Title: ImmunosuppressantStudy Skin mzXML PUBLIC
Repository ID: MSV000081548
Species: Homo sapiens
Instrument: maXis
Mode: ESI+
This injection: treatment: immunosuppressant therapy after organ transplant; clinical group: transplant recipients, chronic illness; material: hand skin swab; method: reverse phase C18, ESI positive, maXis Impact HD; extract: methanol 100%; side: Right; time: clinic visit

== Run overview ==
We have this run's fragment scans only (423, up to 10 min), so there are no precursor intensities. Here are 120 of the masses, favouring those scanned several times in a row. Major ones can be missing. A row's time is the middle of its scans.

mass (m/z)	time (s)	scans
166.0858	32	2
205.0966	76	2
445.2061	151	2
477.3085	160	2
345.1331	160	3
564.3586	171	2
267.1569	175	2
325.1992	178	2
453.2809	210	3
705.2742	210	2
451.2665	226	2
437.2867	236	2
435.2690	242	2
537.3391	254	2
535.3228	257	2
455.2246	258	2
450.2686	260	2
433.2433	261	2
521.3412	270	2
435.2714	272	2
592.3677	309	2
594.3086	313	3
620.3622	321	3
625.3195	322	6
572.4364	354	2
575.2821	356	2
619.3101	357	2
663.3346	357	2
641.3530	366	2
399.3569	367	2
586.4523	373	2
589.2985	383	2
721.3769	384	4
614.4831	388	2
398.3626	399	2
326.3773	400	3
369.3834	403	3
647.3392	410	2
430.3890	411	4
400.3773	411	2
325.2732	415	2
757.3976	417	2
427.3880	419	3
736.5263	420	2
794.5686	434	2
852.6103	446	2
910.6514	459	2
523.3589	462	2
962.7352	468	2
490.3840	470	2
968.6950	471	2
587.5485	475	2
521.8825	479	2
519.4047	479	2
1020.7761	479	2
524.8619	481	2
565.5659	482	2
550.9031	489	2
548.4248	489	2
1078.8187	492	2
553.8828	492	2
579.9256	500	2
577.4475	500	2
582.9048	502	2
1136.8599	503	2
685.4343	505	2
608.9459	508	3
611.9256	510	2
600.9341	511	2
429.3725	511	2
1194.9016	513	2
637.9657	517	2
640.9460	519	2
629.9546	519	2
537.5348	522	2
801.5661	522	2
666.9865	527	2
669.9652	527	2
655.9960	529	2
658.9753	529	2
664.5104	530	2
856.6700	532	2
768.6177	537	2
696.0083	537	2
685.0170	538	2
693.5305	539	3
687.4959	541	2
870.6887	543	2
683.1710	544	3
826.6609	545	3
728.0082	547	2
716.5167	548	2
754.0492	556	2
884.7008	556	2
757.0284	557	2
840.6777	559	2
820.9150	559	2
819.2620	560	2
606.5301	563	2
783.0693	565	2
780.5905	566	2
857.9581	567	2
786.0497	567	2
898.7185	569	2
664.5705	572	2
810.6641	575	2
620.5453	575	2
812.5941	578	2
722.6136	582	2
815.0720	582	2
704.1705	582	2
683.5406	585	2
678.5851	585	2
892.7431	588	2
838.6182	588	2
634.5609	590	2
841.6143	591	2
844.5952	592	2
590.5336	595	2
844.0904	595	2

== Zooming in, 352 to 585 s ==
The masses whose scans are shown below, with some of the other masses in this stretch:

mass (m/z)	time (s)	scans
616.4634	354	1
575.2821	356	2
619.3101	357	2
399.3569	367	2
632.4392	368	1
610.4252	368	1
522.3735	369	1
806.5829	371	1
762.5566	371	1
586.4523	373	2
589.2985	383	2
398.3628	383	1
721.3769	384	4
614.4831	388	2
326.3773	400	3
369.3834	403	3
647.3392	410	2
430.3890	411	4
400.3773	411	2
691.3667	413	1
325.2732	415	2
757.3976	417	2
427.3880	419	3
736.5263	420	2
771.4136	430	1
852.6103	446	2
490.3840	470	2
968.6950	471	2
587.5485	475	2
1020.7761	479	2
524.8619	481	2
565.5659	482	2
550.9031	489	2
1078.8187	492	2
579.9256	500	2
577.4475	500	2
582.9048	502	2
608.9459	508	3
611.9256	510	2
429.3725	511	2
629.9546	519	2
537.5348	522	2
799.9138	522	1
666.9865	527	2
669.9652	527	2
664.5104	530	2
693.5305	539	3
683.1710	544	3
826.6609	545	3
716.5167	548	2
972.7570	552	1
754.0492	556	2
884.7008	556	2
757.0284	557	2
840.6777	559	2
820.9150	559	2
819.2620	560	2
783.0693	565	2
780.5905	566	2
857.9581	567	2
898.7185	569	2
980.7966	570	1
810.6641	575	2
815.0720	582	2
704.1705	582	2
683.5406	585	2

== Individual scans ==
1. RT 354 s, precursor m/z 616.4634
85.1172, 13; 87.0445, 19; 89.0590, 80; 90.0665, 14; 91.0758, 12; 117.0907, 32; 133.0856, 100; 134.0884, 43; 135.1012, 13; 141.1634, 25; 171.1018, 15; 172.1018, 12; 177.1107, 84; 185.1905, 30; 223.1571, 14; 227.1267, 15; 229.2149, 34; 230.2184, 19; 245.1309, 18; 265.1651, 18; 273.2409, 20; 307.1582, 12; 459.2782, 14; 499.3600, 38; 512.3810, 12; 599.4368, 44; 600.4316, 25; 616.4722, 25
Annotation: Ion formula probably C30H66NO11+. Confidence 0.77.
Annotated peaks: 600.4316: C29H62NO11+ (CH4 lost); 599.4368: C30H63O11+ (NH3 lost); 512.3810: C25H54NO9+; 499.3600: C28H51O7+; 459.2782: C20H43O11+; 273.2409: C16H33O3+; 265.1651: C12H25O6+; 229.2149: C14H29O2+; 227.1267: C12H19O4+; 223.1571: C13H21NO2+•; 185.1905: C12H25O+; 171.1018: C9H15O3+; 141.1634: C10H21+; 135.1012: C6H15O3+; 133.0856: C6H13O3+; 117.0907: C6H13O2+; 91.0758: C4H11O2+; 89.0590: C4H9O2+; 87.0445: C4H7O2+

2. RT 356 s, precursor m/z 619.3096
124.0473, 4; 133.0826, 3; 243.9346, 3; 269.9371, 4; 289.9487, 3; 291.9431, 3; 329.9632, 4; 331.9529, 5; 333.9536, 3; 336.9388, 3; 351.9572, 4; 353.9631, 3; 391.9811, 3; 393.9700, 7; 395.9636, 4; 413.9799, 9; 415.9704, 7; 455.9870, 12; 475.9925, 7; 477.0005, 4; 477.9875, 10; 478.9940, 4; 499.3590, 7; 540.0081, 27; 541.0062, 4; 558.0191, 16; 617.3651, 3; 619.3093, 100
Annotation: Unknown.

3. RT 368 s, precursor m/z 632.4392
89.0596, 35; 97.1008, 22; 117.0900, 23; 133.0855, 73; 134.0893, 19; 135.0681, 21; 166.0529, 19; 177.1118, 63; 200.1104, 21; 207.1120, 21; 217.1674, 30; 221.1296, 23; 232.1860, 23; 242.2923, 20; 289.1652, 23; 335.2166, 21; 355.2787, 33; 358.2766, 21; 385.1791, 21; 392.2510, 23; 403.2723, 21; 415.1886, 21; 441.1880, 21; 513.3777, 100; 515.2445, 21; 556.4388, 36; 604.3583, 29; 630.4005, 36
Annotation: Small ions: 97.1008 C7H13+, 89.0596 C4H9O2+. Often a marker: 89.0596 (polyethylene glycol unit); isomers are possible.

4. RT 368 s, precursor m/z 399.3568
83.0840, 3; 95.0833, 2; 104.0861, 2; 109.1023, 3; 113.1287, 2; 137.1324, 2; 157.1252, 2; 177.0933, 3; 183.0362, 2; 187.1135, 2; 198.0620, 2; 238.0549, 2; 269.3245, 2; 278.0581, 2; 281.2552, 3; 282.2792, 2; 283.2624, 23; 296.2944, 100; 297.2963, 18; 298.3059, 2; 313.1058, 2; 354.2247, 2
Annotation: [M+H]+ of C23H46N2O3; probably pendecamaine, CCCCCCCCCCCCCCCC(=O)NCCC[N+](C)(C)CC(=O)[O-] or a near isomer. A better scan would help confirm this. Confidence 0.78.
Annotated peaks: 296.2944: C19H38NO+; 283.2624: C18H35O2+

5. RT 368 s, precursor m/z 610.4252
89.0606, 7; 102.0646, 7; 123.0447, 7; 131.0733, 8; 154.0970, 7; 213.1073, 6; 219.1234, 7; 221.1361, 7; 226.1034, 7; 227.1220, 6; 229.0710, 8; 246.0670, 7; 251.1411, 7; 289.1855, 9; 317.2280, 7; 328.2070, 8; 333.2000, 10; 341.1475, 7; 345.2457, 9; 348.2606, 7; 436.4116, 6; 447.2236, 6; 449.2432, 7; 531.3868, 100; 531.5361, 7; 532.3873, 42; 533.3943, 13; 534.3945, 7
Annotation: Small ions: 154.0970 C7H12N3O+, 123.0447 C7H7O2+, 89.0606 C4H9O2+.

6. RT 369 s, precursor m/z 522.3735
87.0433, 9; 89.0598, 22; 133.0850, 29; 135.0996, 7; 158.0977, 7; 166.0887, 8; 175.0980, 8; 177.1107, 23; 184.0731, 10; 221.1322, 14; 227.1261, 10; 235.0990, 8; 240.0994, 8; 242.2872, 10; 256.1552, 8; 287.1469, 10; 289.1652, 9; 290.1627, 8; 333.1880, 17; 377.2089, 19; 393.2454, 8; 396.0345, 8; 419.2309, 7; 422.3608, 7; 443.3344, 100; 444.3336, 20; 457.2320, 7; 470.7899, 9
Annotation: Small ions: 89.0598 C4H9O2+, 87.0433 C4H7O2+. Often a marker: 89.0598 (polyethylene glycol unit); isomers are possible.

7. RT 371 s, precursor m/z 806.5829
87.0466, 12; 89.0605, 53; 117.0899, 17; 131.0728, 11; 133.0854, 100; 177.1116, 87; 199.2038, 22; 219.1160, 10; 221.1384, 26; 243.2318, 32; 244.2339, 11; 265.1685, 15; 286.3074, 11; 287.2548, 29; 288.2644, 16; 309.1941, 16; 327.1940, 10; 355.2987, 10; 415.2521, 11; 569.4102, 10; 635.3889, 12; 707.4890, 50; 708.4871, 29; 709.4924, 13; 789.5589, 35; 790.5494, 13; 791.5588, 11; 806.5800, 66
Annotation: Ion formula probably C39H84NO15+. Confidence 0.71.
Annotated peaks: 806.5800: C39H84NO15+ precursor; 790.5494: C38H80NO15+ (CH4 lost); 789.5589: C39H81O15+ (NH3 lost); 708.4871: C36H70NO12+; 635.3889: C28H59O15+; 415.2521: C18H39O10+; 355.2987: C25H39O+; 327.1940: C21H27O3+; 309.1941: C17H27NO4+•; 265.1685: C15H23NO3+•; 243.2318: C15H31O2+; 221.1384: C10H21O5+; 219.1160: C17H15+; 177.1116: C8H17O4+; 133.0854: C6H13O3+; 89.0605: C4H9O2+

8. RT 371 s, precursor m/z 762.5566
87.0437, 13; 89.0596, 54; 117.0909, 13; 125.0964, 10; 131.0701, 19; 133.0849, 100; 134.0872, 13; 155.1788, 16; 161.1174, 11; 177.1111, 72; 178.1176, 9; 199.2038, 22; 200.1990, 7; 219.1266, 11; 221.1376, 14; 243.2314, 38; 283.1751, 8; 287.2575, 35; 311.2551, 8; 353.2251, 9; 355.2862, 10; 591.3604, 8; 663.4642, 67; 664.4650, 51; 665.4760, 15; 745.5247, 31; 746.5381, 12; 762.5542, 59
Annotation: Ion formula probably C37H80NO14+. Confidence 0.74.
Annotated peaks: 762.5542: C37H80NO14+ precursor; 664.4650: C34H66NO11+; 663.4642: C35H67O11+; 591.3604: C26H55O14+; 355.2862: C21H39O4+; 353.2251: C27H29+; 287.2575: C17H35O3+; 283.1751: C12H27O7+; 243.2314: C15H31O2+; 221.1376: C10H21O5+; 219.1266: C13H17NO2+•; 177.1111: C8H17O4+; 161.1174: C8H17O3+; 155.1788: C11H23+; 133.0849: C6H13O3+; 131.0701: C6H11O3+; 125.0964: C8H13O+; 117.0909: C6H13O2+; 89.0596: C4H9O2+; 87.0437: C4H7O2+

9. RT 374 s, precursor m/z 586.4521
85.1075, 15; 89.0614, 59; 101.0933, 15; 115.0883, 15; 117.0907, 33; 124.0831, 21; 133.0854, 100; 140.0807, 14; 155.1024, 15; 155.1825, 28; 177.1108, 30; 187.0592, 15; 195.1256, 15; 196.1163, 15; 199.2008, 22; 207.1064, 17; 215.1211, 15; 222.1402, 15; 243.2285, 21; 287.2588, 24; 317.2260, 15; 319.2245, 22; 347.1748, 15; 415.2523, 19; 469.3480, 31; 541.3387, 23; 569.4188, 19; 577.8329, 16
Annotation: Ion formula C29H64NO10+; adduct and structure open. A better scan would help confirm this. Much of the strong signal is not assigned to this ion.

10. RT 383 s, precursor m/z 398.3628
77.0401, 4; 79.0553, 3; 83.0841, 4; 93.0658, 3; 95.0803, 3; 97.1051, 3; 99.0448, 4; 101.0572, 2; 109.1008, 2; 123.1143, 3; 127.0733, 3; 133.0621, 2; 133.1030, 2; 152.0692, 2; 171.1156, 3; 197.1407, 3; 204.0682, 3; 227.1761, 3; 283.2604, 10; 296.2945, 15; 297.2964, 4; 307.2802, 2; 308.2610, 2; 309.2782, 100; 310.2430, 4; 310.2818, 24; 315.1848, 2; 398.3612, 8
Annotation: Ion formula probably C24H48NO3+. A better scan would help confirm this. Confidence 0.88.
Annotated peaks: 398.3612: C24H48NO3+ precursor; 309.2782: C20H37O2+ (C4H11NO lost); 296.2945: C19H38NO+

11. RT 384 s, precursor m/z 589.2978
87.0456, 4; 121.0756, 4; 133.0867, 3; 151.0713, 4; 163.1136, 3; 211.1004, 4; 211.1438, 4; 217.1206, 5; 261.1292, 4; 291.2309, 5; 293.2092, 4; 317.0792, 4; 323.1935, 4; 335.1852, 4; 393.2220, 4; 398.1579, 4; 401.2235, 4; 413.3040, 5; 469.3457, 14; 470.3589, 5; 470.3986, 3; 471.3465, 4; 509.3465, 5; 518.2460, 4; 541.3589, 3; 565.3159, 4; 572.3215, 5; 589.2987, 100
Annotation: Small ions: 133.0867 C6H13O3+, 121.0756 C7H9N2+. Often a marker: 133.0867 (polyethylene glycol unit); isomers are possible.

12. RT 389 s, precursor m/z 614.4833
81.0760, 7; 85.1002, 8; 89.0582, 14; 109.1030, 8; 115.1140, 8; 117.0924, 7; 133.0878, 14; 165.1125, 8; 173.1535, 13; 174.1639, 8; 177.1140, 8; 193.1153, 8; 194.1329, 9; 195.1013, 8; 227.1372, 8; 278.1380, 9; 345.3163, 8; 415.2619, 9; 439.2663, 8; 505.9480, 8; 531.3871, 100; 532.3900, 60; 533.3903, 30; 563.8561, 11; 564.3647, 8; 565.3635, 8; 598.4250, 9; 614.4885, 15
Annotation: Ion formula probably C31H68NO10+. A better scan would help confirm this. Much of the strong signal is not assigned to this ion.

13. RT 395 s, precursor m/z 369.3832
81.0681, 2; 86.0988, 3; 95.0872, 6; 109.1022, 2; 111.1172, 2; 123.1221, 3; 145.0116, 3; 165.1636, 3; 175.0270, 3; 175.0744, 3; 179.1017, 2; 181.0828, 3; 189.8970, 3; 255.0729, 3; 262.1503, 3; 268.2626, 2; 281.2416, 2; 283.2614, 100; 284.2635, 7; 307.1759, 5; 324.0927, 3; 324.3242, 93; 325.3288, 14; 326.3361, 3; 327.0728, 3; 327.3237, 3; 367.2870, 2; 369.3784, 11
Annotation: Ion formula C23H49N2O+; adduct and structure open. A better scan would help confirm this. Much of the strong signal is not assigned to this ion.

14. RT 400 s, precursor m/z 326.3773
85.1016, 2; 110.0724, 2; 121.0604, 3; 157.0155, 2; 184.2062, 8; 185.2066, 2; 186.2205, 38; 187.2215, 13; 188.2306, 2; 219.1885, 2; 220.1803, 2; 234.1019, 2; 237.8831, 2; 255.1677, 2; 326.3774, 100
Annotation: [M]+ of C22H48N; probably Didecyl-dimethylammonium, CCCCCCCCCC[N+](C)(C)CCCCCCCCCC or a near isomer. Confidence 0.83.
Structure candidates for C22H48N [M]+, most likely first: Didecyl-dimethylammonium, CCCCCCCCCC[N+](C)(C)CCCCCCCCCC: 33%; not listed: 67%
Annotated peaks: 326.3774: C22H48N+ precursor; 186.2205: C12H28N+; 184.2062: C12H26N+; 85.1016: C6H13+

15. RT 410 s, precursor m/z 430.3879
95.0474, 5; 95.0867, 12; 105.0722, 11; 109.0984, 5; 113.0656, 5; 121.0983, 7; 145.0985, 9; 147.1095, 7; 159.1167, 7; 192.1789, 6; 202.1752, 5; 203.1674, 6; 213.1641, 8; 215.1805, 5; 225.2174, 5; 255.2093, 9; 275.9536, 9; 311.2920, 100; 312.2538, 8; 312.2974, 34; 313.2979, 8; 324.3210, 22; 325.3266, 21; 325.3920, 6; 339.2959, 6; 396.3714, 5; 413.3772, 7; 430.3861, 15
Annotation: Ion formula probably C25H52NO4+.

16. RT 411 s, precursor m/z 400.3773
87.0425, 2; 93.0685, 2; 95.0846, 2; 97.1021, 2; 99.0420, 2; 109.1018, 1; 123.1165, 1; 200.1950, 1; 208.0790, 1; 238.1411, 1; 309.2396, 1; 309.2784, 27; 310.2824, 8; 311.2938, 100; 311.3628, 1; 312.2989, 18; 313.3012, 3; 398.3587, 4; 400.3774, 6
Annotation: Ion formula probably C24H50NO3+. A better scan would help confirm this. Confidence 0.70.
Annotated peaks: 400.3774: C24H50NO3+ precursor; 311.2938: C20H39O2+ (C4H11NO lost)

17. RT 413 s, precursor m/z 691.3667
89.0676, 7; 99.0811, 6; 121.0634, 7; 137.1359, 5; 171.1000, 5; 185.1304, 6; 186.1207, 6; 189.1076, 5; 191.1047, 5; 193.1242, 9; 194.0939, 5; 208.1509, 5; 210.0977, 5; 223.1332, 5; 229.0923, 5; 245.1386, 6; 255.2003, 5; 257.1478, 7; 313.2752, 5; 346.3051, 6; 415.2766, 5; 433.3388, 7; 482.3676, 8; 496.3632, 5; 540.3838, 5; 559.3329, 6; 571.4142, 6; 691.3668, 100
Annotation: Ion formula probably C35H56NaO12+. A better scan would help confirm this.

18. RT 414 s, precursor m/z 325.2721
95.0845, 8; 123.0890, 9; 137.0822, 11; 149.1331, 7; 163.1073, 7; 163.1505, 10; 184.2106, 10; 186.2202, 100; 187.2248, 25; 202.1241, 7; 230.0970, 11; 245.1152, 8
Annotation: No confident match or formula.

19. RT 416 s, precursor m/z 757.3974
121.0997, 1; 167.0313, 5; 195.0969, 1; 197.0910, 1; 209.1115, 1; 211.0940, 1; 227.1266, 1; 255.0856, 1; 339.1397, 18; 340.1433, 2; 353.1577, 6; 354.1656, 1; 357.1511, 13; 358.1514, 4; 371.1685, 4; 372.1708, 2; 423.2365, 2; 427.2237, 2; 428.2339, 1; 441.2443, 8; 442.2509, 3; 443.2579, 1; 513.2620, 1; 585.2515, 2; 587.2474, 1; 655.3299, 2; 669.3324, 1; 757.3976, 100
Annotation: No confident match or formula.

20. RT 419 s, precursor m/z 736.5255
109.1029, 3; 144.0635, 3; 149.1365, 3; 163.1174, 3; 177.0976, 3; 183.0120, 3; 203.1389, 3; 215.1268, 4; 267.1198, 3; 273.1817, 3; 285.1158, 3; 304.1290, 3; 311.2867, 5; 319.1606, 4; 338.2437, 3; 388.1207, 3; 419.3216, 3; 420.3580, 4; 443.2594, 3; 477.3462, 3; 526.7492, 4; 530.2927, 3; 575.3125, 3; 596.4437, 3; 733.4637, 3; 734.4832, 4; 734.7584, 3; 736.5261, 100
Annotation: Ion formula probably C42H75NO7P+. A better scan would help confirm this.

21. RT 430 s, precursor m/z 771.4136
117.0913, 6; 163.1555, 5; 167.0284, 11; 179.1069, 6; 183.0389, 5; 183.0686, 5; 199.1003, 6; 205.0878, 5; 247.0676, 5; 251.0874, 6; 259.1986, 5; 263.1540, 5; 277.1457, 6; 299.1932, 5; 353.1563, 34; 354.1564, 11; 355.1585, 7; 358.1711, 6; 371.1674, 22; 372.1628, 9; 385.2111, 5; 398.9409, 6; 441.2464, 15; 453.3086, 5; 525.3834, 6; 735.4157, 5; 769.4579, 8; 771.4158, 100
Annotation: Small ions: 163.1555 C6H19N4O+, 117.0913 C6H13O2+.

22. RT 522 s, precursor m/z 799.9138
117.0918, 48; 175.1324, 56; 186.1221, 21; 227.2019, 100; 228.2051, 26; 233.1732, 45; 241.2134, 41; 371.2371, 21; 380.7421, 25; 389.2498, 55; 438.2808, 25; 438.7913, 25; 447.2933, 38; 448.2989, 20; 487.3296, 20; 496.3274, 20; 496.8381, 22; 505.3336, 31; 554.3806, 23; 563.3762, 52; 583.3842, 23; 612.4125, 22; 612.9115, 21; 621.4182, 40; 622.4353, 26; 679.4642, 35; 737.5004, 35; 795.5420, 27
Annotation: Small ions: 117.0918 C6H13O2+.

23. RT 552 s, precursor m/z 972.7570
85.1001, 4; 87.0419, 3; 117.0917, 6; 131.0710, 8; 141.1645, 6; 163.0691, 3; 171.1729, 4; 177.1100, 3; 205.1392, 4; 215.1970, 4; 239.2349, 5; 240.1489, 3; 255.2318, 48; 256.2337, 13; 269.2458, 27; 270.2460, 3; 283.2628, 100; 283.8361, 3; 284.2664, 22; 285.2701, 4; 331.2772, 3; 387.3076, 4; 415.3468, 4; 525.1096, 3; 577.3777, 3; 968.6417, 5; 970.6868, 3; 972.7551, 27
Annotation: Small ions: 141.1645 C10H21+, 131.0710 C6H11O3+, 117.0917 C6H13O2+.

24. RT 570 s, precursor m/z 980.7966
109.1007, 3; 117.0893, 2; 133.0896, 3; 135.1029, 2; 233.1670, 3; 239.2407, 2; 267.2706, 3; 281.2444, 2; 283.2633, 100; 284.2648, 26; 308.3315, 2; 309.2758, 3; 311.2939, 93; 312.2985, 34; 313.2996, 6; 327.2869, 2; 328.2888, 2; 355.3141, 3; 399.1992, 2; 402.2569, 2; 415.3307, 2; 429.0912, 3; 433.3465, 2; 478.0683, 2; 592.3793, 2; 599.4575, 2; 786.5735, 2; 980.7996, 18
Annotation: Tentatively CCCCCCCCCCCCCCCCCC(=O)OCCOCCOCCOCCOCCOCCOCCOCCOCCOCCOC(=O)CCCCCCCCCCCCCCC or a related isomer (C54H106O13, [M+NH4]+). Confidence 0.67.
Annotated peaks: 980.7996: C54H110NO13+ precursor; 311.2939: C20H39O2+; 283.2633: C18H35O2+

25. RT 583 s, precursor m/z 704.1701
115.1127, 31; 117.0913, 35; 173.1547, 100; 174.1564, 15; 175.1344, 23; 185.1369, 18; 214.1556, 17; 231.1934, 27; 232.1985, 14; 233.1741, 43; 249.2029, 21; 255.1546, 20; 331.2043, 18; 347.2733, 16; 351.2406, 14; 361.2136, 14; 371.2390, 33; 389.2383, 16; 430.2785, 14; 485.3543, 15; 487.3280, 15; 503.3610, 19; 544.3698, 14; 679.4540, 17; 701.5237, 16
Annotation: Small ions: 173.1547 C10H21O2+, 115.1127 C7H15O+.

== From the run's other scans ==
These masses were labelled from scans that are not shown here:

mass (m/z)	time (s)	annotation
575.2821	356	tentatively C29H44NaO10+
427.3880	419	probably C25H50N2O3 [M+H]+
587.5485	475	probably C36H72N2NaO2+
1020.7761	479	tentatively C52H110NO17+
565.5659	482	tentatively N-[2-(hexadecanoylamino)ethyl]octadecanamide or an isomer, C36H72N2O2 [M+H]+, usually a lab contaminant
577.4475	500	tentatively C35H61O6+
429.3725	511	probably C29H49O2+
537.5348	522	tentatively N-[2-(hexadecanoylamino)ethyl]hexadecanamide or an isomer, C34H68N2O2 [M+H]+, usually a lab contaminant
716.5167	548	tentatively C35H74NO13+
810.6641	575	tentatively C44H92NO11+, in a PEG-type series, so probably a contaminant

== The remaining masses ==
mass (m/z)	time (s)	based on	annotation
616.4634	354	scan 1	tentatively C30H66NO11+
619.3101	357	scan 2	unlabelled
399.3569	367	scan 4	likely pendecamaine or an isomer, C23H46N2O3 [M+H]+, usually a lab contaminant
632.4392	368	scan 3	unlabelled
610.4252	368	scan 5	unlabelled
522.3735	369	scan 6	unlabelled
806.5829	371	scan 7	tentatively C39H84NO15+
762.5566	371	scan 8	tentatively C37H80NO14+
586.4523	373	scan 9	probably C29H64NO10+ (the spectrum may be mixed)
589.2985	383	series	probably a PEG-type polymer or detergent, one of a series with steps of C2H4O
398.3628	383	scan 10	tentatively C24H48NO3+
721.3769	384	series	probably a PEG-type polymer or detergent, one of a series with steps of C2H4O
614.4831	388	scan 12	tentatively C31H68NO10+ (the spectrum may be mixed)
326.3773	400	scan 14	likely Didecyl-dimethylammonium or an isomer, C22H48N [M]+, usually a lab contaminant
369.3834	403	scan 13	probably C23H49N2O+ (the spectrum may be mixed)
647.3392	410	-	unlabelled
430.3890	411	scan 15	tentatively C25H52NO4+
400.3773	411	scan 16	tentatively C24H50NO3+
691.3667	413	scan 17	tentatively C35H56NaO12+
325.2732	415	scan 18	unlabelled
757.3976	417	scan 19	unlabelled
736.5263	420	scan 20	tentatively C42H75NO7P+
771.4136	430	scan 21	unlabelled
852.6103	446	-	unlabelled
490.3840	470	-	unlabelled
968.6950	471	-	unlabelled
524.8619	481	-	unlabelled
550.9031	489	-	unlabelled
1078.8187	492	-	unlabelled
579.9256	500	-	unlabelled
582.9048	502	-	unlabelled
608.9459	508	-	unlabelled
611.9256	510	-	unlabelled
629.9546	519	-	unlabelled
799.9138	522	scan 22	unlabelled
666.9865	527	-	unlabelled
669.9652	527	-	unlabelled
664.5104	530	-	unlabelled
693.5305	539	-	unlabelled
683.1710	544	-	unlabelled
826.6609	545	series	probably a PEG-type polymer or detergent, one of a series with steps of C2H4O
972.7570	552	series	probably a PEG-type polymer or detergent, one of a series with steps of C2H4O
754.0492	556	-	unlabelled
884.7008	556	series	probably a PEG-type polymer or detergent, one of a series with steps of C2H4O
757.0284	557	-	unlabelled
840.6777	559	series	probably a PEG-type polymer or detergent, one of a series with steps of C2H4O
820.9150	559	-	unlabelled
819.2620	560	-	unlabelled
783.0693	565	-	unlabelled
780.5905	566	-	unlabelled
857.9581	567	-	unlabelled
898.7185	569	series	probably a PEG-type polymer or detergent, one of a series with steps of C2H4O
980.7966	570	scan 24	tentatively CCCCCCCCCCCCCCCCCC(=O)OCCOCCOCCOCCOCCOCCOCCOCCOCCOCCOC(=O)CCCCCCCCCCCCCCC or an isomer, C54H106O13 [M+NH4]+, usually a lab contaminant
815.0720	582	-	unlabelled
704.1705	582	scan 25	unlabelled
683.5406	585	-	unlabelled